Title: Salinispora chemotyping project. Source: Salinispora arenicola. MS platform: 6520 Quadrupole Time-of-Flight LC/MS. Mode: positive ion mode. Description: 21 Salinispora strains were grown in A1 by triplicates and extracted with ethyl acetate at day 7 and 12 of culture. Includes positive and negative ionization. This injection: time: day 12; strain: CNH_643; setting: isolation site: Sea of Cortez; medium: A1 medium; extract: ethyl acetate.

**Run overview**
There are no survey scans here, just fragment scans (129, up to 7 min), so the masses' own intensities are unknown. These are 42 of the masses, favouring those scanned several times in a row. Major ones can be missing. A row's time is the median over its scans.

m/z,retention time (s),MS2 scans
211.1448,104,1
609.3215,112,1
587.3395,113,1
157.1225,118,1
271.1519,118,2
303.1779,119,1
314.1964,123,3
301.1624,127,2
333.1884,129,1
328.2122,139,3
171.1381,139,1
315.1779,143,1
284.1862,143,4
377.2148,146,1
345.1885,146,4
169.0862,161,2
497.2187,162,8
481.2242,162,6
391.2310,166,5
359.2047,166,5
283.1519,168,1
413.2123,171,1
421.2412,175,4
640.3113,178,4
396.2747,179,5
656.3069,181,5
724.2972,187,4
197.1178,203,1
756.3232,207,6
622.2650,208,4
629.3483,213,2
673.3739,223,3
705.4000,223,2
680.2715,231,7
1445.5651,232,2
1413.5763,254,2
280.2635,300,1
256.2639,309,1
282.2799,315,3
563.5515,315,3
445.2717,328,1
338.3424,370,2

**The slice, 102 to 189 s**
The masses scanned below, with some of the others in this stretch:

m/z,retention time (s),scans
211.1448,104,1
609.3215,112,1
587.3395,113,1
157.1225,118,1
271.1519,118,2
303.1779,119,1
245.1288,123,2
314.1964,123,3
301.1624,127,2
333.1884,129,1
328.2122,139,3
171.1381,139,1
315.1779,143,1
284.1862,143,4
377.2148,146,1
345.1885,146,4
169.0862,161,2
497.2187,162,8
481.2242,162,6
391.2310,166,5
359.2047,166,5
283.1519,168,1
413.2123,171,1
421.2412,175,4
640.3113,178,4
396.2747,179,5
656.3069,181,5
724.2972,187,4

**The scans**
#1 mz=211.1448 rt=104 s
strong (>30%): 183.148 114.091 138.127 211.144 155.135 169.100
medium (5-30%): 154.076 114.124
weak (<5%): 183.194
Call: [M+H]+ of C11H18N2O2; a weak lead is Cyclo(proline-leucine), CC(C)CC1NC(=O)C2CCCN2C1=O or something close to it. Estimated probability 0.61.
Assigned peaks:
114.091 = C6H12NO+ (loss of C5H7NO)
138.127 = C9H16N+ (loss of C2H3NO2)
183.148 = C10H19N2O+ (loss of CO)
211.144 = precursor

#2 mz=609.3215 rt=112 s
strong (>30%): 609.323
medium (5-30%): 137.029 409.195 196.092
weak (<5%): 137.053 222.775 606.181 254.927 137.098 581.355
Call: [M+Na]+ of C26H46N6O9, probably desmethylenylnocardamine, O=C1CCC(=O)N(O)CCCCCNC(=O)CCC(=O)N(O)CCCCNC(=O)CCC(=O)N(O)CCCCCN1. This scan alone may not settle the call. Estimated probability 0.79.
Assigned peaks:
196.092 = C5H14N3O5+
609.323 = precursor
Ranked candidates for C26H46N6O9 [M+Na]+:
desmethylenylnocardamine, O=C1CCC(=O)N(O)CCCCCNC(=O)CCC(=O)N(O)CCCCNC(=O)CCC(=O)N(O)CCCCCN1: 79%
not listed: 21%

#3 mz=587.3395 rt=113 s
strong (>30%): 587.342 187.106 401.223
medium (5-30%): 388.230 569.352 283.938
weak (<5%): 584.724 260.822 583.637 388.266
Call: Appears at about the same time as scan 2, and the two masses fit one molecule, C26H46N6O9, as [M+Na]+ there and [M+H]+ here. [M+H]+ of C26H46N6O9, probably desmethylenylnocardamine, O=C1CCC(=O)N(O)CCCCCNC(=O)CCC(=O)N(O)CCCCNC(=O)CCC(=O)N(O)CCCCCN1. This scan alone may not settle the call. Estimated probability 0.79.
Assigned peaks:
388.266 = C20H38NO6+
401.223 = C14H33N4O9+
587.342 = precursor
Ranked candidates for C26H46N6O9 [M+H]+:
desmethylenylnocardamine, O=C1CCC(=O)N(O)CCCCCNC(=O)CCC(=O)N(O)CCCCNC(=O)CCC(=O)N(O)CCCCCN1: 79%
not listed: 21%

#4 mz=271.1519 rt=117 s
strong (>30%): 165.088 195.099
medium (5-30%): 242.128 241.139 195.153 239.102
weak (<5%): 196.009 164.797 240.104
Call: Mass differences fit CH2O to 241.139. Formula: undetermined. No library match.

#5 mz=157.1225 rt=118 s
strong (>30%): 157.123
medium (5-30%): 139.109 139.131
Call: Best ion formula, uncertain: C9H17O2+. This scan alone may not settle the call.

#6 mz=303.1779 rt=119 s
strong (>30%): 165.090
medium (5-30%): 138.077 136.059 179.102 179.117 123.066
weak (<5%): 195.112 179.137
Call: Best ion formula, uncertain: C11H23N6O4+. Estimated probability 0.66.
Assigned peaks:
138.077 = C5H8N5+
179.102 = C6H15N2O4+

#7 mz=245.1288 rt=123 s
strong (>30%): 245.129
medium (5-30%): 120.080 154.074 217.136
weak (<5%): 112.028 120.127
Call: Likely cyclo(L-Phe-D-Pro), O=C1NC(Cc2ccccc2)C(=O)N2CCCC12 or a close isomer (C14H16N2O2, [M+H]+). Estimated probability 0.72.
Assigned peaks:
120.080 = C8H10N+
154.074 = C7H10N2O2+•
245.129 = precursor

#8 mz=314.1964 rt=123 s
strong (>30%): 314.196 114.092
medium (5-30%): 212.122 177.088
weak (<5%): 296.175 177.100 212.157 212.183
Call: Best ion formula, uncertain: C16H28NO5+. This scan alone may not settle the call. Estimated probability 0.77.
Assigned peaks:
114.092 = C6H12NO+
314.196 = precursor

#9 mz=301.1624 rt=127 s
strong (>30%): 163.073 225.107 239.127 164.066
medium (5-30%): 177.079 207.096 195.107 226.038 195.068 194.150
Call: Likely formula C11H20N6O4 ([M+H]+, ion C11H21N6O4+). Estimated probability 0.84.
Assigned peaks:
163.073 = C6H7N6+
164.066 = C4H10N3O4+

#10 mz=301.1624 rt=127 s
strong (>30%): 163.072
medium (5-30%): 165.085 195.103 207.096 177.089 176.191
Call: Likely formula C11H20N6O4 ([M+H]+, ion C11H21N6O4+). Estimated probability 0.92.
Ranked candidates:
COCNc1nc(N(CO)COC)nc(N(CO)COC)n1 as [M+H-H2O]+: 18%
COCNc1nc(NC(C)=O)nc(N(COC)COC)n1 as [M+H]+: 7%
COCN(CO)c1nc(NCO)nc(N(COC)COC)n1 as [M+H-H2O]+: 6%
COCNc1nc(N(C)COC)nc(N(C=O)COC)n1 as [M+H]+: 4%
not listed: 65%

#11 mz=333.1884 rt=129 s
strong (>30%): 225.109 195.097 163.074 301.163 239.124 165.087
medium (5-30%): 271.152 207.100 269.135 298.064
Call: Likely formula C12H24N6O5 ([M+H]+, ion C12H25N6O5+). Estimated probability 0.95.
Assigned peaks:
195.097 = C6H15N2O5+
207.100 = C10H13N3O2+•
225.109 = C10H15N3O3+•
239.124 = C9H15N6O2+
269.135 = C10H17N6O3+
301.163 = C11H21N6O4+ (loss of CH4O)
Ranked candidates for C12H24N6O5 [M+H]+:
COCN(COC)c1nc(NCO)nc(N(COC)COC)n1: 47%
COCNc1nc(N(CO)COC)nc(N(COC)COC)n1: 30%
not listed: 23%

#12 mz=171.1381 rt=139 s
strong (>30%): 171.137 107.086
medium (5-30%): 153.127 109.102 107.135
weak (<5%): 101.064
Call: Ion formula C10H19O2+; adduct and structure open. Estimated probability 1.00.
Assigned peaks:
107.086 = C8H11+
109.102 = C8H13+ (loss of C2H6O2)
153.127 = C10H17O+ (loss of H2O)
171.137 = precursor

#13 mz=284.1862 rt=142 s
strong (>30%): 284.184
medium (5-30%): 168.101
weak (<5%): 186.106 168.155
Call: Best ion formula, uncertain: C15H26NO4+. Estimated probability 0.89.
Assigned peaks:
168.101 = C9H14NO2+
284.184 = precursor

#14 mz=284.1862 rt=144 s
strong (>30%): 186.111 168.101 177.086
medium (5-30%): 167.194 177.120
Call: Ion formula C15H26NO4+; adduct and structure open. Estimated probability 0.96.
Assigned peaks:
168.101 = C9H14NO2+
186.111 = C9H16NO3+ (loss of C6H10O)

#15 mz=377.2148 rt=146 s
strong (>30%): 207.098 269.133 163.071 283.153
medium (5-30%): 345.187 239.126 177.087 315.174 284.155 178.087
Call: Level 3: C14H28N6O6 | [M+H]+ | COCN(CO)c1nc(N(COC)COC)nc(N(COC)COC)n1 or isomer

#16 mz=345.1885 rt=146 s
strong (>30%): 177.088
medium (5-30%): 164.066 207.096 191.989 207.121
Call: Formula: undetermined. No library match.

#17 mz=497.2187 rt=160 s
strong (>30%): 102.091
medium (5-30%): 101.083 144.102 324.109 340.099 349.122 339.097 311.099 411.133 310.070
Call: Likely formula C29H28N4O4 ([M+H]+, ion C29H29N4O4+). This scan alone may not settle the call. Estimated probability 0.72.
Assigned peaks:
102.091 = C5H12NO+
144.102 = C7H14NO2+
324.109 = C18H16N2O4+•
349.122 = C25H17O2+
411.133 = C25H19N2O4+ (loss of C4H10N2)
Ranked candidates for C29H28N4O4 [M+H]+:
4'-N-methyl-5'-hydroxystaurosporine, COC1C(N(C)C)C(O)C2OC1(C)n1c3ccccc3c3c4c(c5c6ccccc6n2c5c31)C(=O)NC4: 12%
COC1C(N(C)C)CC2OC1(C)n1c3ccccc3c3c4c(c5c6ccccc6n2c5c31)C(=O)NC4O (in silico): 3%
not listed: 85%

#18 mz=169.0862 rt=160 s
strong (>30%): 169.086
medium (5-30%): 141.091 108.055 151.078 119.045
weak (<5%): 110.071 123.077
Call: Likely formula C9H12O3 ([M+H]+, ion C9H13O3+).

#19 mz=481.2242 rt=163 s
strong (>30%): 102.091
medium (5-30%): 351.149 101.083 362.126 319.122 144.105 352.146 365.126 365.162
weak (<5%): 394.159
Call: Likely formula C29H28N4O3 ([M+H]+, ion C29H29N4O3+). This scan alone may not settle the call. Estimated probability 0.76.
Assigned peaks:
102.091 = C5H12NO+
319.122 = C23H15N2+
351.149 = C24H19N2O+
352.146 = C23H18N3O+
362.126 = C24H16N3O+
365.126 = C24H17N2O2+
Ranked candidates for C29H28N4O3 [M+H]+:
N,N-Dimethylstaurosporine, COC1C(N(C)C)CC2OC1(C)n1c3ccccc3c3c4c(c5c6ccccc6n2c5c31)C(=O)NC4: 37%
not listed: 63%

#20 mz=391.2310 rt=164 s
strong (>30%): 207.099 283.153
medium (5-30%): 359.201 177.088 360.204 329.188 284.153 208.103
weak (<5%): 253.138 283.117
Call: C15H30N6O6, seen as [M+H]+. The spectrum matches Hexa(methoxymethyl)melamine, COCN(COC)c1nc(N(COC)COC)nc(N(COC)COC)n1 (MSI level 2).
Assigned peaks:
177.088 = C7H9N6+
207.099 = C8H11N6O+
253.138 = C9H21N2O6+
283.153 = C13H21N3O4+•
359.201 = C14H27N6O5+ (loss of CH4O)

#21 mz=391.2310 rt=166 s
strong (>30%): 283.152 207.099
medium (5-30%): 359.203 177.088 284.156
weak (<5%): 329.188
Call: [M+H]+, C15H30N6O6, COCN(COC)c1nc(N(COC)COC)nc(N(COC)COC)n1, Hexa(methoxymethyl)melamine [level 2].
Assigned peaks:
207.099 = C8H11N6O+
283.152 = C13H21N3O4+•
359.203 = C14H27N6O5+ (loss of CH4O)

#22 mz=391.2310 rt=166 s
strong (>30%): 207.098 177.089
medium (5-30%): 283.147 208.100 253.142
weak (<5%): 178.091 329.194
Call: Level 2: Hexa(methoxymethyl)melamine | C15H30N6O6 | [M+H]+ | COCN(COC)c1nc(N(COC)COC)nc(N(COC)COC)n1.
Assigned peaks:
177.089 = C7H9N6+

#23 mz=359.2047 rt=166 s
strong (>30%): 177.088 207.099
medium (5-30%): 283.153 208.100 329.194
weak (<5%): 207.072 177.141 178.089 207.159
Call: Ion formula C14H27N6O5+; adduct and structure open. Estimated probability 0.97.
Assigned peaks:
207.072 = C5H11N4O5+
207.099 = C10H13N3O2+•
283.153 = C13H21N3O4+•
329.194 = C13H25N6O4+ (loss of CH2O)

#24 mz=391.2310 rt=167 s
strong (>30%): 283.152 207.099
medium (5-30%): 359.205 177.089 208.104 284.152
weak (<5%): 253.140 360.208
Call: [M+H]+, C15H30N6O6, COCN(COC)c1nc(N(COC)COC)nc(N(COC)COC)n1, Hexa(methoxymethyl)melamine [level 2].
Assigned peaks:
177.089 = C7H9N6+
253.140 = C9H21N2O6+
283.152 = C13H21N3O4+•
359.205 = C14H27N6O5+ (loss of CH4O)

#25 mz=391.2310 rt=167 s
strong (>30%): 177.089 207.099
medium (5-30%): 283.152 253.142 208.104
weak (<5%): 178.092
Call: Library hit: Hexa(methoxymethyl)melamine; C15H30N6O6; [M+H]+; COCN(COC)c1nc(N(COC)COC)nc(N(COC)COC)n1. Stereochemistry is not determined.
Assigned peaks:
177.089 = C7H9N6+
207.099 = C8H11N6O+
283.152 = C13H21N3O4+•

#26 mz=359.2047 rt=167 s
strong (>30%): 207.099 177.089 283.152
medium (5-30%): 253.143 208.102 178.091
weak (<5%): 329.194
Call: Ion formula C14H27N6O5+; adduct and structure open. Estimated probability 0.97.
Assigned peaks:
207.099 = C10H13N3O2+•
253.143 = C12H19N3O3+•
283.152 = C11H19N6O3+ (loss of C3H8O2)

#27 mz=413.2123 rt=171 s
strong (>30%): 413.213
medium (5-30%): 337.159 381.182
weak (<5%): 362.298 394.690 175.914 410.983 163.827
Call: Elutes with scan 20, and the two masses fit one molecule, C15H30N6O6, as [M+H]+ there and [M+Na]+ here. The ion is then C15H30N6NaO6+.

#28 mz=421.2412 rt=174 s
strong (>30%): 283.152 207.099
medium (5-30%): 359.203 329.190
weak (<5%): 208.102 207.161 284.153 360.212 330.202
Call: [M+H]+ of C16H32N6O7, probably COCOCN(COC)c1nc(N(COC)COC)nc(N(COC)COC)n1. Estimated probability 0.73.
Assigned peaks:
207.099 = C8H11N6O+
207.161 = C11H19N4+
359.203 = C14H27N6O5+ (*CN(COC)c1nc(N(COC)COC)nc(N(COC)COC)n1)
Ranked candidates for C16H32N6O7 [M+H]+:
COCOCN(COC)c1nc(N(COC)COC)nc(N(COC)COC)n1: 73%
not listed: 27%

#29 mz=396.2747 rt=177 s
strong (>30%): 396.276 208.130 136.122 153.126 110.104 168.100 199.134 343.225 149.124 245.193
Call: Best ion formula, uncertain: C22H38NO5+.

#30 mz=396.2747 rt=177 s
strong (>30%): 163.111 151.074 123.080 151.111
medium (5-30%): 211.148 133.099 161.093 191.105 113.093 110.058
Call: [M+H]+ of C22H37NO5; a weak lead is Saliniketal A, CC(=CC=CC(C)C(O)C(C)C(O)C(C)C1OC2(C)CCC(O2)C1C)C(N)=O or something close to it. Estimated probability 0.58.
Assigned peaks:
123.080 = C8H11O+
151.074 = C9H11O2+
151.111 = C10H15O+
163.111 = C11H15O+
191.105 = C12H15O2+
211.148 = C16H19+
Ranked candidates for C22H37NO5 [M+H]+:
Saliniketal A, CC(=CC=CC(C)C(O)C(C)C(O)C(C)C1OC2(C)CCC(O2)C1C)C(N)=O: 43%
not listed: 57%

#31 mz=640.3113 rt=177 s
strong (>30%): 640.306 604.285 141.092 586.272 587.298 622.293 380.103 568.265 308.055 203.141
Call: Mass differences fit 2 H2O to 604.285. Fragments with one fitting formula: 141.092 C8H13O2+. Formula: undetermined. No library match.

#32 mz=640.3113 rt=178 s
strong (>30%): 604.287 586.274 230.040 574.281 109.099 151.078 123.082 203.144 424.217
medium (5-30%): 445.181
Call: Mass differences fit 2 H2O to 604.287, 3 H2O to 586.274. Formula: undetermined. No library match.

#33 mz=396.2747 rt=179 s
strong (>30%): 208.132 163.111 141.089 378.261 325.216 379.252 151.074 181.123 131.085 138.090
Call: [M+H]+ of C22H37NO5, probably Saliniketal A, CC(=CC=CC(C)C(O)C(C)C(O)C(C)C1OC2(C)CCC(O2)C1C)C(N)=O. Estimated probability 0.76.
Assigned peaks:
131.085 = C10H11+
138.090 = C8H12NO+ (*C(C)C=CC=C(C)C(N)=O)
163.111 = C11H15O+
181.123 = C11H17O2+
208.132 = C12H18NO2+
325.216 = C22H29O2+
378.261 = C22H36NO4+ (loss of H2O)
Ranked candidates for C22H37NO5 [M+H]+:
Saliniketal A, CC(=CC=CC(C)C(O)C(C)C(O)C(C)C1OC2(C)CCC(O2)C1C)C(N)=O: 76%
not listed: 24%

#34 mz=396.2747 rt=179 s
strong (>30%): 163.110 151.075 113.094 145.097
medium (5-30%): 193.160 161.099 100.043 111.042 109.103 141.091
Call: Ion formula C22H38NO5+; adduct and structure open. This scan alone may not settle the call. Some main peaks are unassigned, so the spectrum may be mixed.

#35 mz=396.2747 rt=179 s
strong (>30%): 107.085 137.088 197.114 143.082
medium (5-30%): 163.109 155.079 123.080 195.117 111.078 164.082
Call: Best ion formula, uncertain: C22H38NO5+. Some main peaks are unassigned, so the spectrum may be mixed.

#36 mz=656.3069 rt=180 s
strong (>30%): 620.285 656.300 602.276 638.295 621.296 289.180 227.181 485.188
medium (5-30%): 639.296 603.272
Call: Best ion formula, uncertain: C35H46NO11+. Estimated probability 0.66.
Assigned peaks:
227.181 = C17H23+
289.180 = C18H25O3+
485.188 = C22H31NO11+•
602.276 = C35H40NO8+ (loss of 3 H2O)
620.285 = C35H42NO9+ (loss of 2 H2O)
621.296 = C35H43NO9+•
638.295 = C35H44NO10+ (loss of H2O)
656.300 = precursor
Ranked candidates for C35H45NO11 [M+H]+:
Rifamycin W, CC1=CC(CO)C(O)C(C)C(O)C(C)C(O)C(C)C(O)C(C)C=CC=C(C)C(O)=NC2=CC(=O)c3c(c(O)c(C)c(O)c3C2=O)C1=O: 33%
not listed: 67%

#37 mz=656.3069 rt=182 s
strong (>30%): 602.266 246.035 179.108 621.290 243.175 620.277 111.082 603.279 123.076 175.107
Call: Best ion formula, uncertain: C35H46NO11+.

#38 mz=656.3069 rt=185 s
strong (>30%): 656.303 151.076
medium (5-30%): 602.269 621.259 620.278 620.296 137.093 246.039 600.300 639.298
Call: Mass differences fit 3 H2O to 602.269. Formula: undetermined. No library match.

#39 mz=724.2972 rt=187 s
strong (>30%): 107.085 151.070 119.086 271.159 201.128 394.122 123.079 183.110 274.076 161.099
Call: Best ion formula, uncertain: C38H46NO13+. Estimated probability 0.59.
Assigned peaks:
107.085 = C8H11+
119.086 = C9H11+
123.079 = C8H11O+
201.128 = C14H17O+
274.076 = C7H16NO10+
394.122 = C29H16NO+
Ranked candidates for C38H45NO13 [M+H]+:
COC1C=COC2(C)Oc3ccc4c(c3C2=O)C2(C=C(NC(=O)C(C)=CC=CC(C)C(O)C(C)C(O)C(C)C(OC(C)=O)C1C)C4=O)OCC(=O)O2: 15%
COC1C=COC2(C)Oc3c(C)c(O)c4c(c3C2=O)C(=O)C(=CO)C(=NC(=O)C(C)=CC=CC(C)C(O)C(C)C(O)C(C)C(OC(C)=O)C1C)C4=O: 8%
C=C1C=CC=C(C)C(=O)Nc2c(C=O)c(O)c3c4c(c(C)c(O)c3c2O)OC(C)(OC=CC(OC)C(C)C(OC(C)=O)C(C)C(O)C(C)C1O)C4=O: 5%
not listed: 72%

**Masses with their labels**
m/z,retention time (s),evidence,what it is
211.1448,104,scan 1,"tentatively Cyclo(proline-leucine) or an isomer, C11H18N2O2 [M+H]+"
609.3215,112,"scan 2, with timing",probably [M+Na]+ of the molecule that gives 587.3395 (likely desmethylenylnocardamine)
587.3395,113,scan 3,"likely desmethylenylnocardamine, C26H46N6O9 [M+H]+"
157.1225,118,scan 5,tentatively C9H17O2+
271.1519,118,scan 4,not assigned
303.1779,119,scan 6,tentatively C11H23N6O4+
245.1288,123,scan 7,"likely cyclo(L-Phe-D-Pro) or an isomer, C14H16N2O2 [M+H]+"
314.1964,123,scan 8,tentatively C16H28NO5+
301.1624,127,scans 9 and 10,probably C11H20N6O4 [M+H]+
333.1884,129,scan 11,probably C12H24N6O5 [M+H]+
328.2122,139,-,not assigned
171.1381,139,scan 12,C10H19O2+
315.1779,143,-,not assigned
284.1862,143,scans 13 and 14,tentatively C15H26NO4+
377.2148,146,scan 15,"tentatively COCN(CO)c1nc(N(COC)COC)nc(N(COC)COC)n1 or an isomer, C14H28N6O6 [M+H]+, usually a lab contaminant"
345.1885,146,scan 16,not assigned
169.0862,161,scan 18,probably C9H12O3 [M+H]+
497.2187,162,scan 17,probably C29H28N4O4 [M+H]+
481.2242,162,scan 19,probably C29H28N4O3 [M+H]+
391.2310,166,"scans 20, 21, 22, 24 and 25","putatively Hexa(methoxymethyl)melamine, C15H30N6O6 [M+H]+, usually a lab contaminant"
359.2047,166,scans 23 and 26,C14H27N6O5+
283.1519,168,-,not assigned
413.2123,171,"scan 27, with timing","probably [M+Na]+ of the molecule that gives 391.2310 (putatively Hexa(methoxymethyl)melamine), usually a lab contaminant"
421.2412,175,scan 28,"likely COCOCN(COC)c1nc(N(COC)COC)nc(N(COC)COC)n1, C16H32N6O7 [M+H]+, usually a lab contaminant"
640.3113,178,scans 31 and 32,not assigned
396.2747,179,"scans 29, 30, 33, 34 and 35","likely Saliniketal A, C22H37NO5 [M+H]+"
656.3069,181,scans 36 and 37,tentatively C35H46NO11+
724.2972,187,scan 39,tentatively C38H46NO13+

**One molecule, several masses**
- At 113 s, 2 masses probably come from one molecule, likely desmethylenylnocardamine (C26H46N6O9): 587.3395 [M+H]+ and 609.3215 [M+Na]+.
- At 166 s, 2 masses probably come from one molecule, putatively Hexa(methoxymethyl)melamine (C15H30N6O6), usually a lab contaminant: 391.2310 [M+H]+ and 413.2123 [M+Na]+.